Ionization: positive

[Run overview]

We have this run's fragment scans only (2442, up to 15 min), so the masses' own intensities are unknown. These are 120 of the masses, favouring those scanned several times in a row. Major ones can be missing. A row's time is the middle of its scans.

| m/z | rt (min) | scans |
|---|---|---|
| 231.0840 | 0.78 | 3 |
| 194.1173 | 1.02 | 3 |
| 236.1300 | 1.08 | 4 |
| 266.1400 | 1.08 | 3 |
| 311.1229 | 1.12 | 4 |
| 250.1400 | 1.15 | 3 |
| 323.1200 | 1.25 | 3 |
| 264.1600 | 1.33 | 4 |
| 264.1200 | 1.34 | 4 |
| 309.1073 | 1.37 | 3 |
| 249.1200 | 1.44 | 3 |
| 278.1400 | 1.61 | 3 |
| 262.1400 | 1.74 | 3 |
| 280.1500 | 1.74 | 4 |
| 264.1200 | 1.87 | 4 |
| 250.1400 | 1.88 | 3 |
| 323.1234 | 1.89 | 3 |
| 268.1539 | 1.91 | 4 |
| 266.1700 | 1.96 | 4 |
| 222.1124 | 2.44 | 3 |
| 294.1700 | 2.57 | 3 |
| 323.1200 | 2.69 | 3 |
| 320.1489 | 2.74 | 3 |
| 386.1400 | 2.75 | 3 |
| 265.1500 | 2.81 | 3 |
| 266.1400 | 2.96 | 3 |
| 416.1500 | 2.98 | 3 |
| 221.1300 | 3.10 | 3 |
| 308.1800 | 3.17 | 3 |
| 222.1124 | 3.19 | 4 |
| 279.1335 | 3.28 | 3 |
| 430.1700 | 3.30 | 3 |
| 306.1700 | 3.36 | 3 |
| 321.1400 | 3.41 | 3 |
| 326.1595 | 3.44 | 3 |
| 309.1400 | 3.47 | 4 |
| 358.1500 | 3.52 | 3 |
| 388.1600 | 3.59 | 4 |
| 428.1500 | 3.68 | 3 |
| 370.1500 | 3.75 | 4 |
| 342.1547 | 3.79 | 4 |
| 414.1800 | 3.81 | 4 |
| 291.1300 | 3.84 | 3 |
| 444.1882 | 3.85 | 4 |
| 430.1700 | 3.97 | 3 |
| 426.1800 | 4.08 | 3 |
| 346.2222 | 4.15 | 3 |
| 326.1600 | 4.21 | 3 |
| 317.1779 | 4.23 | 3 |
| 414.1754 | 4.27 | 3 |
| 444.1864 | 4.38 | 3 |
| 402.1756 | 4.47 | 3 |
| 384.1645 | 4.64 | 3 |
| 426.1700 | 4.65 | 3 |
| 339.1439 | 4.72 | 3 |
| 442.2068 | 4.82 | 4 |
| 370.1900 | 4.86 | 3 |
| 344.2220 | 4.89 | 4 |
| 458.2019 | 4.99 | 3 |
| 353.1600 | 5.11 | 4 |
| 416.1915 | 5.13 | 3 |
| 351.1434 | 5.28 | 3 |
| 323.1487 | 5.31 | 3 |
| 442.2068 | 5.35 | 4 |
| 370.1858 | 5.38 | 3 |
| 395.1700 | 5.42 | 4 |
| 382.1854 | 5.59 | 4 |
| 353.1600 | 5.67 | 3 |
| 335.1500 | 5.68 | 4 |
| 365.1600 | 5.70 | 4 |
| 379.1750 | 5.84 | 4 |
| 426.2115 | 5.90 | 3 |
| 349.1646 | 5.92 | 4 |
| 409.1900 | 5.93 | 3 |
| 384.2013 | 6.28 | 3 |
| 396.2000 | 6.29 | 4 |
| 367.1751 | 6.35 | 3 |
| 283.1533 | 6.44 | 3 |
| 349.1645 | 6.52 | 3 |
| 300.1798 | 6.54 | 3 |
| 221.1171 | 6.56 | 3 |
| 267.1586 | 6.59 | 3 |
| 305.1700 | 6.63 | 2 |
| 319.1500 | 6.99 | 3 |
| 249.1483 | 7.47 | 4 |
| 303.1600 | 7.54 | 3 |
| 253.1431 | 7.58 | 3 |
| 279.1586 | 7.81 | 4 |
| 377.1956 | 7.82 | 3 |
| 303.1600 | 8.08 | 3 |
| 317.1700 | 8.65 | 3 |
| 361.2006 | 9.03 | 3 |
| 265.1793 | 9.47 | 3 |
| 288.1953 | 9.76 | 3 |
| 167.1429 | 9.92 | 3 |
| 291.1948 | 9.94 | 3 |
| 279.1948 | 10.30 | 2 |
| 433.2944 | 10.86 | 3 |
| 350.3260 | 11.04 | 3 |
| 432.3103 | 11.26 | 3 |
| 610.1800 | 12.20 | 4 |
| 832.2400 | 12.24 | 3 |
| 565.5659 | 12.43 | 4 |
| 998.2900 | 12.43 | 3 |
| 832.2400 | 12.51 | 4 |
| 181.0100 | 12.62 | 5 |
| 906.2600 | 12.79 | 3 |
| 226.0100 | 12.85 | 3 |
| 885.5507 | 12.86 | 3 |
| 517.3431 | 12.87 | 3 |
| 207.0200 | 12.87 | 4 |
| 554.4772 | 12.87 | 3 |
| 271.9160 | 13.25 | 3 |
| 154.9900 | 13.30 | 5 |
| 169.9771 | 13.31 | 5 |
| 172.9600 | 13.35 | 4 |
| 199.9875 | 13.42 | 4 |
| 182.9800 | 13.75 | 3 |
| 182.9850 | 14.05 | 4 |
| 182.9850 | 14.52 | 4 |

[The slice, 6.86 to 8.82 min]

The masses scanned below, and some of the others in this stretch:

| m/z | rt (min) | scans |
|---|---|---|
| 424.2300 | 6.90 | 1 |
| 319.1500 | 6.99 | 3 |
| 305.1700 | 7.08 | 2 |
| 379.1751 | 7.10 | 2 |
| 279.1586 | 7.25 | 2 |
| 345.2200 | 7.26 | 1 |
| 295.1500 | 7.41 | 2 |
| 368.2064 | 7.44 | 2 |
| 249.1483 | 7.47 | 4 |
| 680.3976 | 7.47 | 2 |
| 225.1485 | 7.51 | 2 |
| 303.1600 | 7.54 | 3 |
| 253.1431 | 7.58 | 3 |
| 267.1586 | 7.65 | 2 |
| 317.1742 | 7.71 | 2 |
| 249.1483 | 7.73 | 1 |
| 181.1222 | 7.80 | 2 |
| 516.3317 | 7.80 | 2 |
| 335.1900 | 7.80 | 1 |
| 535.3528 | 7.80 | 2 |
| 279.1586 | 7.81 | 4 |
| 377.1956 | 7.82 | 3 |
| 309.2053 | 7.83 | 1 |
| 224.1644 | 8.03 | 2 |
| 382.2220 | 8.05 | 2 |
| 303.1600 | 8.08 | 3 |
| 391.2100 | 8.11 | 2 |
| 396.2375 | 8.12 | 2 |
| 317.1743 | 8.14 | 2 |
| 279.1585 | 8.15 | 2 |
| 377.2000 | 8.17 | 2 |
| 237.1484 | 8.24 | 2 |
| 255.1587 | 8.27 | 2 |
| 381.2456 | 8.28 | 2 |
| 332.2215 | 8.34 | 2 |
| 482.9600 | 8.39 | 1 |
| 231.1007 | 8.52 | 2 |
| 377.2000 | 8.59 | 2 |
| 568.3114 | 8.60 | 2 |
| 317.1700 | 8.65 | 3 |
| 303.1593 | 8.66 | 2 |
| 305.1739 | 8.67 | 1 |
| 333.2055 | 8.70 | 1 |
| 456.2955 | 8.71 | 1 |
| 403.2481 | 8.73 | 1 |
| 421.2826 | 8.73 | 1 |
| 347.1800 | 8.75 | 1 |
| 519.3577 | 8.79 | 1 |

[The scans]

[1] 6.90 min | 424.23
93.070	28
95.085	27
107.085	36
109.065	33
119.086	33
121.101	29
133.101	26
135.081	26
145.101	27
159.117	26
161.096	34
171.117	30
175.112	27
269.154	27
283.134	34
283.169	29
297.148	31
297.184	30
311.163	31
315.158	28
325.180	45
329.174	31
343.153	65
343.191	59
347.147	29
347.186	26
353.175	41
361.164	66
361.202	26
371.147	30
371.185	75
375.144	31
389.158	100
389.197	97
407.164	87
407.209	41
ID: Fragments with one fitting formula: 171.117 C13H15+, 159.117 C12H15+, 135.081 C9H11O+, 121.101 C9H13+, 119.086 C9H11+, 109.065 C7H9O+, 107.085 C8H11+, 95.085 C7H11+, 93.070 C7H9+. No confident formula. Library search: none.

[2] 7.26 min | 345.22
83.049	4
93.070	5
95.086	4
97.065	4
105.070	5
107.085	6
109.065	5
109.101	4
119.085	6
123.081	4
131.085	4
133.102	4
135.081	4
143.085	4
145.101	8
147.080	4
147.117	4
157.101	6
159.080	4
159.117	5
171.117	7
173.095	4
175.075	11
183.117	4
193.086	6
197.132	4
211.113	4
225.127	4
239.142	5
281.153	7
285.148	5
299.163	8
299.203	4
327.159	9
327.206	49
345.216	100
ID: Fragments with one fitting formula: 171.117 C13H15+, 159.117 C12H15+, 157.101 C12H13+, 147.117 C11H15+, 143.085 C11H11+, 135.081 C9H11O+, 131.085 C10H11+, 123.081 C8H11O+, 119.085 C9H11+, 109.101 C8H13+, 109.065 C7H9O+, 107.085 C8H11+, 105.070 C8H9+, 97.065 C6H9O+, 95.086 C7H11+, 93.070 C7H9+, 83.049 C5H7O+. No confident formula. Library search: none.

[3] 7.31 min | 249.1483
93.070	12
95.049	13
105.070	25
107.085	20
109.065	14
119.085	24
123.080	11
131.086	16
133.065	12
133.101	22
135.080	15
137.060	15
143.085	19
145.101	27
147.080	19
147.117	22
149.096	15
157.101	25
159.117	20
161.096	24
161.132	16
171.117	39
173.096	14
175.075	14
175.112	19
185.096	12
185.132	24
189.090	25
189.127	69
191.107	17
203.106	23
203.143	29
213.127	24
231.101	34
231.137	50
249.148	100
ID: Level 3: C15H20O3 | [M+H]+ | parthenolide or isomer | C=C1C(=O)OC2C1CCC(C)=CCCC1(C)OC21 Alternative with the same formula: Damsin (C=C1C(=O)OC2C1CCC(C)C1CCC(=O)C12C).
Peak assignments: 93.070: C7H9+; 105.070: C8H9+; 107.085: C8H11+; 109.065: C7H9O+; 119.085: C9H11+; 123.080: C8H11O+; 131.086: C10H11+; 133.065: C9H9O+; 137.060: C8H9O2+; 143.085: C11H11+; 147.080: C10H11O+; 147.117: C11H15+; 157.101: C12H13+; 159.117: C12H15+; 161.096: C11H13O+; 161.132: C12H17+; 171.117: C13H15+; 173.096: C12H13O+; 175.075: C11H11O2+; 175.112: C12H15O+; 185.132: C14H17+; 189.090: C12H13O2+; 189.127: C13H17O+; 191.107: C12H15O2+; 203.106: C13H15O2+; 203.143: C14H19O+; 213.127: C15H17O+; 231.137: C15H19O2+; 249.148: precursor

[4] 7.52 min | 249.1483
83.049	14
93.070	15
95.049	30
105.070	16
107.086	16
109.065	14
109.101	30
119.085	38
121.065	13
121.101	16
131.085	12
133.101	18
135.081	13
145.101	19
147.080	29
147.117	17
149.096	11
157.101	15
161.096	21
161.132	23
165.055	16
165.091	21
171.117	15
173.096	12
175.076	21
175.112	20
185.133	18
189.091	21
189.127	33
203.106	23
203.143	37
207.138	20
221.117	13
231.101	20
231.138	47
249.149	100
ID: Tentative: parthenolide (C15H20O3, [M+H]+), C1=C(C)CCC2C(=C)C(=O)OC2C2OC2(C)CC1, or a close isomer. Could also be Damsin (C=C1C(=O)OC2C1CCC(C)C1CCC(=O)C12C).
Peak assignments: 93.070: C7H9+; 105.070: C8H9+; 107.086: C8H11+; 109.065: C7H9O+; 109.101: C8H13+; 119.085: C9H11+; 121.065: C8H9O+; 121.101: C9H13+; 131.085: C10H11+; 147.080: C10H11O+; 147.117: C11H15+; 157.101: C12H13+; 161.096: C11H13O+; 161.132: C12H17+; 171.117: C13H15+; 173.096: C12H13O+; 175.076: C11H11O2+; 175.112: C12H15O+; 185.133: C14H17+; 189.091: C12H13O2+; 189.127: C13H17O+; 203.106: C13H15O2+; 203.143: C14H19O+; 231.138: C15H19O2+; 249.149: precursor

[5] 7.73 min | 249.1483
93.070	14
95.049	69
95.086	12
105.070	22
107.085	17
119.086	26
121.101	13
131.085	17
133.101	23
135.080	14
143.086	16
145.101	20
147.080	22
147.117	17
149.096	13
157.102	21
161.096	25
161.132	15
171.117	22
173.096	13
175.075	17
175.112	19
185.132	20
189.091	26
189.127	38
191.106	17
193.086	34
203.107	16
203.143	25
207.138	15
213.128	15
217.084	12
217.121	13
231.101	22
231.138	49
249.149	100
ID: Ion C15H21O3+; neutral C15H20O3, RDBE 6; structure open.
Peak assignments: 93.070: C7H9+; 95.049: C6H7O+; 95.086: C7H11+; 105.070: C8H9+; 107.085: C8H11+; 119.086: C9H11+; 121.101: C9H13+; 131.085: C10H11+; 135.080: C9H11O+; 143.086: C11H11+; 147.080: C10H11O+; 147.117: C11H15+; 149.096: C10H13O+; 157.102: C12H13+; 161.096: C11H13O+; 161.132: C12H17+; 171.117: C13H15+; 173.096: C12H13O+; 175.075: C11H11O2+; 175.112: C12H15O+; 185.132: C14H17+; 189.091: C12H13O2+; 189.127: C13H17O+; 191.106: C12H15O2+; 193.086: C11H13O3+; 203.107: C13H15O2+; 203.143: C14H19O+; 207.138: C13H19O2+; 213.128: C15H17O+; 217.121: C14H17O2+; 231.138: C15H19O2+; 249.149: precursor

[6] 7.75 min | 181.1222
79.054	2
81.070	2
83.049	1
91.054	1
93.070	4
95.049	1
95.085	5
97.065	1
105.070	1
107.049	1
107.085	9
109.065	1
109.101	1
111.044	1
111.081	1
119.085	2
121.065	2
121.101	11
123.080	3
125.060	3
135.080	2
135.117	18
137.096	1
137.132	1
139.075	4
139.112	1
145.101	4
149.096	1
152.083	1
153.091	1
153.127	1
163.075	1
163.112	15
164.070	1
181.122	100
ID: Neutral formula C11H16O2 ([M+H]+); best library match Dihydroactinidiolide, SMILES CC1(C)CCCC2(C)OC(=O)C=C12.
Peak assignments: 79.054: C6H7+; 81.070: C6H9+; 91.054: C7H7+; 93.070: C7H9+; 95.085: C7H11+; 97.065: C6H9O+; 105.070: C8H9+; 107.049: C7H7O+; 107.085: C8H11+; 109.101: C8H13+; 111.044: C6H7O2+; 119.085: C9H11+; 121.065: C8H9O+; 121.101: C9H13+; 123.080: C8H11O+; 125.060: C7H9O2+; 135.117: C10H15+; 137.132: C10H17+; 139.075: C8H11O2+; 153.127: C10H17O+; 163.112: C11H15O+; 181.122: precursor

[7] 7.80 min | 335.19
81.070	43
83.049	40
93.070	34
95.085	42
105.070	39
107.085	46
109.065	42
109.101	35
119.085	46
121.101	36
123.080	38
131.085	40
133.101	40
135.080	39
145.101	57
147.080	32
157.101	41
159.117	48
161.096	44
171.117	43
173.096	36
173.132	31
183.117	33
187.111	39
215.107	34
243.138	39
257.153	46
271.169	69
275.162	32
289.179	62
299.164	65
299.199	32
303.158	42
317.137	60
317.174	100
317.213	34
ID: Probably not a sample metabolite as such: calcium adduct ion, CaC18H31O3+. (p = 0.65)

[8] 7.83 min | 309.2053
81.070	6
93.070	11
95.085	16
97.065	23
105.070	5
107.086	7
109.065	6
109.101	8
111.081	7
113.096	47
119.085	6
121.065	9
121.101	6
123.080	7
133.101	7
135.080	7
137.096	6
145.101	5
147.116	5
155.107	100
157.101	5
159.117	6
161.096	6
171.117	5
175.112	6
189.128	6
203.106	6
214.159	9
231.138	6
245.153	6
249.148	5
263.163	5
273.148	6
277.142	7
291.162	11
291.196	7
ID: The ion at 155.107 would be the monomer if this is a proton-bound dimer. Fragments with one fitting formula: 159.117 C12H15+, 155.107 C9H15O2+, 147.116 C11H15+, 137.096 C9H13O+, 135.080 C9H11O+, 123.080 C8H11O+, 121.101 C9H13+, 121.065 C8H9O+, 119.085 C9H11+, 113.096 C7H13O+, 111.081 C7H11O+, 109.101 C8H13+, 109.065 C7H9O+, 107.086 C8H11+, 97.065 C6H9O+, 95.085 C7H11+, 93.070 C7H9+, 81.070 C6H9+. No confident formula. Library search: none.

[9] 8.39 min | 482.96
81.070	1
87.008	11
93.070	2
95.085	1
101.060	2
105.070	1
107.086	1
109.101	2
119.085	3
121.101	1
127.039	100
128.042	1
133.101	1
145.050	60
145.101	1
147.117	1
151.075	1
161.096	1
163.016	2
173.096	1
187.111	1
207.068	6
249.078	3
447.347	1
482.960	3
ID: Fragments with one fitting formula: 145.050 C6H9O4+, 127.039 C6H7O3+, 87.008 C3H3O3+. No confident formula. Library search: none.

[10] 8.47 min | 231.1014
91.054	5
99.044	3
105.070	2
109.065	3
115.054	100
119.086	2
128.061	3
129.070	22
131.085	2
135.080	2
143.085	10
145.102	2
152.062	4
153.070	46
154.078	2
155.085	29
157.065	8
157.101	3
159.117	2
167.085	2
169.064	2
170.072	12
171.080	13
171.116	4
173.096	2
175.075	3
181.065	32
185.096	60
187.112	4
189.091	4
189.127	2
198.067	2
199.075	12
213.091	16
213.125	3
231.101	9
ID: C14H14O3, seen as [M+H]+. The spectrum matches Kawain, COC1=CC(=O)OC(C=Cc2ccccc2)C1 (MSI level 2).
Peak assignments: 91.054: C7H7+ benzyl/tropylium; 99.044: C5H7O2+; 109.065: C7H9O+; 115.054: C9H7+; 129.070: C10H9+; 143.085: C11H11+; 153.070: C12H9+; 155.085: C12H11+; 157.065: C11H9O+; 167.085: C13H11+; 170.072: C12H10O+•; 171.080: C12H11O+; 175.075: C11H11O2+; 181.065: C13H9O+; 185.096: C13H13O+; 187.112: C13H15O+; 189.091: C12H13O2+; 199.075: C13H11O2+; 213.091: C14H13O2+; 231.101: precursor

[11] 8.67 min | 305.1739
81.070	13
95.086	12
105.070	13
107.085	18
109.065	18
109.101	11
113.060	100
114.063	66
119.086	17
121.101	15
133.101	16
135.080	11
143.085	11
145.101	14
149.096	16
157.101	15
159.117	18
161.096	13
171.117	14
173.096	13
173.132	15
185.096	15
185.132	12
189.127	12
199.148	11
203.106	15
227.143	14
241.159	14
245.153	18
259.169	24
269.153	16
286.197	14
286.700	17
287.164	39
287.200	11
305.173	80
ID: Fragments with one fitting formula: 173.132 C13H17+, 171.117 C13H15+, 159.117 C12H15+, 157.101 C12H13+, 149.096 C10H13O+, 143.085 C11H11+, 135.080 C9H11O+, 121.101 C9H13+, 119.086 C9H11+, 113.060 C6H9O2+, 109.101 C8H13+, 109.065 C7H9O+, 107.085 C8H11+, 105.070 C8H9+, 95.086 C7H11+, 81.070 C6H9+. No confident formula. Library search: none.

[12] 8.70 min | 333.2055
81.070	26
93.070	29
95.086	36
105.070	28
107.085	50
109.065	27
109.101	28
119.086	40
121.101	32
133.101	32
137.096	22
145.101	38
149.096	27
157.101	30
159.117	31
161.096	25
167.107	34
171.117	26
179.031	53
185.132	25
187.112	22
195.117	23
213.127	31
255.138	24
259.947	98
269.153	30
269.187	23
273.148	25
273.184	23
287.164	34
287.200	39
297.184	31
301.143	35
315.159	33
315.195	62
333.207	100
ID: Fragments with one fitting formula: 171.117 C13H15+, 167.107 C10H15O2+, 159.117 C12H15+, 157.101 C12H13+, 149.096 C10H13O+, 137.096 C9H13O+, 121.101 C9H13+, 119.086 C9H11+, 109.101 C8H13+, 109.065 C7H9O+, 107.085 C8H11+, 105.070 C8H9+, 95.086 C7H11+, 93.070 C7H9+, 81.070 C6H9+. No confident formula. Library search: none.

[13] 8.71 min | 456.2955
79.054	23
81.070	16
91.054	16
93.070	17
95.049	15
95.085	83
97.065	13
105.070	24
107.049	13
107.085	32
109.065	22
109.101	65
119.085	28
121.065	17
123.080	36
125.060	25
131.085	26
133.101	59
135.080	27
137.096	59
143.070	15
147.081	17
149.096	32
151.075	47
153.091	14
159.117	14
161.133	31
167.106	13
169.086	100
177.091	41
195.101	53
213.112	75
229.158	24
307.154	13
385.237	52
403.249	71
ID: Fragments with one fitting formula: 169.086 C9H13O3+, 167.106 C10H15O2+, 161.133 C12H17+, 159.117 C12H15+, 151.075 C9H11O2+, 149.096 C10H13O+, 143.070 C7H11O3+, 137.096 C9H13O+, 135.080 C9H11O+, 131.085 C10H11+, 125.060 C7H9O2+, 123.080 C8H11O+, 121.065 C8H9O+, 119.085 C9H11+, 109.101 C8H13+, 109.065 C7H9O+, 107.085 C8H11+, 107.049 C7H7O+, 105.070 C8H9+, 97.065 C6H9O+, 95.085 C7H11+, 95.049 C6H7O+, 93.070 C7H9+, 91.054 C7H7+, 81.070 C6H9+, 79.054 C6H7+. Possible markers: 91.054 (benzyl or tropylium). No confident formula. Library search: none.

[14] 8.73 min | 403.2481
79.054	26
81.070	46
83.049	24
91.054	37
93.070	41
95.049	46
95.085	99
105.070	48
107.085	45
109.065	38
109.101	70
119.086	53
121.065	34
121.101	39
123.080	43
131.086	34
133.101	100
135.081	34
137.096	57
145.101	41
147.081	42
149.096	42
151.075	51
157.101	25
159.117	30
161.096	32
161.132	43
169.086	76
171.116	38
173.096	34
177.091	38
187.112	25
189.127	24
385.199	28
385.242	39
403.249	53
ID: Fragments with one fitting formula: 171.116 C13H15+, 169.086 C9H13O3+, 161.132 C12H17+, 159.117 C12H15+, 157.101 C12H13+, 151.075 C9H11O2+, 149.096 C10H13O+, 137.096 C9H13O+, 135.081 C9H11O+, 131.086 C10H11+, 123.080 C8H11O+, 121.101 C9H13+, 121.065 C8H9O+, 119.086 C9H11+, 109.101 C8H13+, 109.065 C7H9O+, 107.085 C8H11+, 105.070 C8H9+, 95.085 C7H11+, 95.049 C6H7O+, 93.070 C7H9+, 91.054 C7H7+, 83.049 C5H7O+, 81.070 C6H9+, 79.054 C6H7+. Possible markers: 91.054 (benzyl or tropylium). No confident formula. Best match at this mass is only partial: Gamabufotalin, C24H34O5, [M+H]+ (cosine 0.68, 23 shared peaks).

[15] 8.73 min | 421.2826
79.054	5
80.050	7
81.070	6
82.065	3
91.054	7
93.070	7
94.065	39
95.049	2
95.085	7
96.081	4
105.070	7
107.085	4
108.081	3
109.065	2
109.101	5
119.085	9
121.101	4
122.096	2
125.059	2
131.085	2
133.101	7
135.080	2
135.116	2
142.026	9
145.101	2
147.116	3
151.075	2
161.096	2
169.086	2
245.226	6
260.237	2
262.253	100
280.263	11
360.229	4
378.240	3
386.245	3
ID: Fragments with one fitting formula: 119.085 C9H11+, 105.070 C8H9+, 95.085 C7H11+, 94.065 C6H8N+, 93.070 C7H9+, 91.054 C7H7+, 81.070 C6H9+, 80.050 C5H6N+. No confident formula. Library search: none.

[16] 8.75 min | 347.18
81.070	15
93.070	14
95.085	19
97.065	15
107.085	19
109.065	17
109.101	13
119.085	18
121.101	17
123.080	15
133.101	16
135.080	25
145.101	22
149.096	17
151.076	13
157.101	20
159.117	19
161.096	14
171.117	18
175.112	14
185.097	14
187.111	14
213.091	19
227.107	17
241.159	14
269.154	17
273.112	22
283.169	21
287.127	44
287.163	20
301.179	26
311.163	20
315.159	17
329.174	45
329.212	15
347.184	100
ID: Probably not a sample metabolite as such: calcium adduct ion, CaC15H33NO3S+. (p = 0.50)

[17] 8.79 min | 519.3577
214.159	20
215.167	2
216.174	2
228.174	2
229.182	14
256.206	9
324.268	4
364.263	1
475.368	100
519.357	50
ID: No confident formula. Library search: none.

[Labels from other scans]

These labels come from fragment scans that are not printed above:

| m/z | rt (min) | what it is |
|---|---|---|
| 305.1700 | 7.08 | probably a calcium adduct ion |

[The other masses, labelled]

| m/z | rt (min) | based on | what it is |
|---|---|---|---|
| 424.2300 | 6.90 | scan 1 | unknown |
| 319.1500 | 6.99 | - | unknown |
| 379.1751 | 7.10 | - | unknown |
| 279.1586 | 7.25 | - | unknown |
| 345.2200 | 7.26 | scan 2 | unknown |
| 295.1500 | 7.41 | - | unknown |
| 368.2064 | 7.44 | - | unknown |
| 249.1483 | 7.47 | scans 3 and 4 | tentatively parthenolide or an isomer, C15H20O3 [M+H]+ |
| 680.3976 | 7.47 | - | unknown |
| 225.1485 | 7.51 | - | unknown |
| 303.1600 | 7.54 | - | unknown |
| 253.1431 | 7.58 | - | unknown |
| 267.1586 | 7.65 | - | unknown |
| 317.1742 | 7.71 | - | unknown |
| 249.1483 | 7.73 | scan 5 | C15H21O3+ |
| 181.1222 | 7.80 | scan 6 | putatively Dihydroactinidiolide, C11H16O2 [M+H]+ |
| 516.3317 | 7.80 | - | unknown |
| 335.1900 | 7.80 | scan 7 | probably a calcium adduct ion |
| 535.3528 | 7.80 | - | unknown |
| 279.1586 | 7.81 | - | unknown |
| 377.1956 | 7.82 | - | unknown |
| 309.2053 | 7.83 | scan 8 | unknown |
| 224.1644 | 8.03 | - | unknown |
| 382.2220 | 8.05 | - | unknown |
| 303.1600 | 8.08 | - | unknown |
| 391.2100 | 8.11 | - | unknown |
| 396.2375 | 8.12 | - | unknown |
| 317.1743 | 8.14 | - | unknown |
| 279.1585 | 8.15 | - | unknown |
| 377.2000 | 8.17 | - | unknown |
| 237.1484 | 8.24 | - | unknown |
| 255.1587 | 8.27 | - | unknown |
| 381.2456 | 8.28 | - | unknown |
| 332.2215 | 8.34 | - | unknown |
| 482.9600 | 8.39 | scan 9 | unknown |
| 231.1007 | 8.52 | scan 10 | putatively Kawain, C14H14O3 [M+H]+ |
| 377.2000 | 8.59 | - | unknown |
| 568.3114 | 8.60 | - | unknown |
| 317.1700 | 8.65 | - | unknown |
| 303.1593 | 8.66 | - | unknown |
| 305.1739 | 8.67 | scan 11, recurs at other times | unknown (perhaps background, or a peak's tail) |
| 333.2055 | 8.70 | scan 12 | unknown |
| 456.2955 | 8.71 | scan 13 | unknown |
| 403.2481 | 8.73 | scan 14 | unknown |
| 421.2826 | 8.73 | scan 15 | unknown |
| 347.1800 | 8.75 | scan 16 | probably a calcium adduct ion |
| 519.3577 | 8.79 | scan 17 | unknown |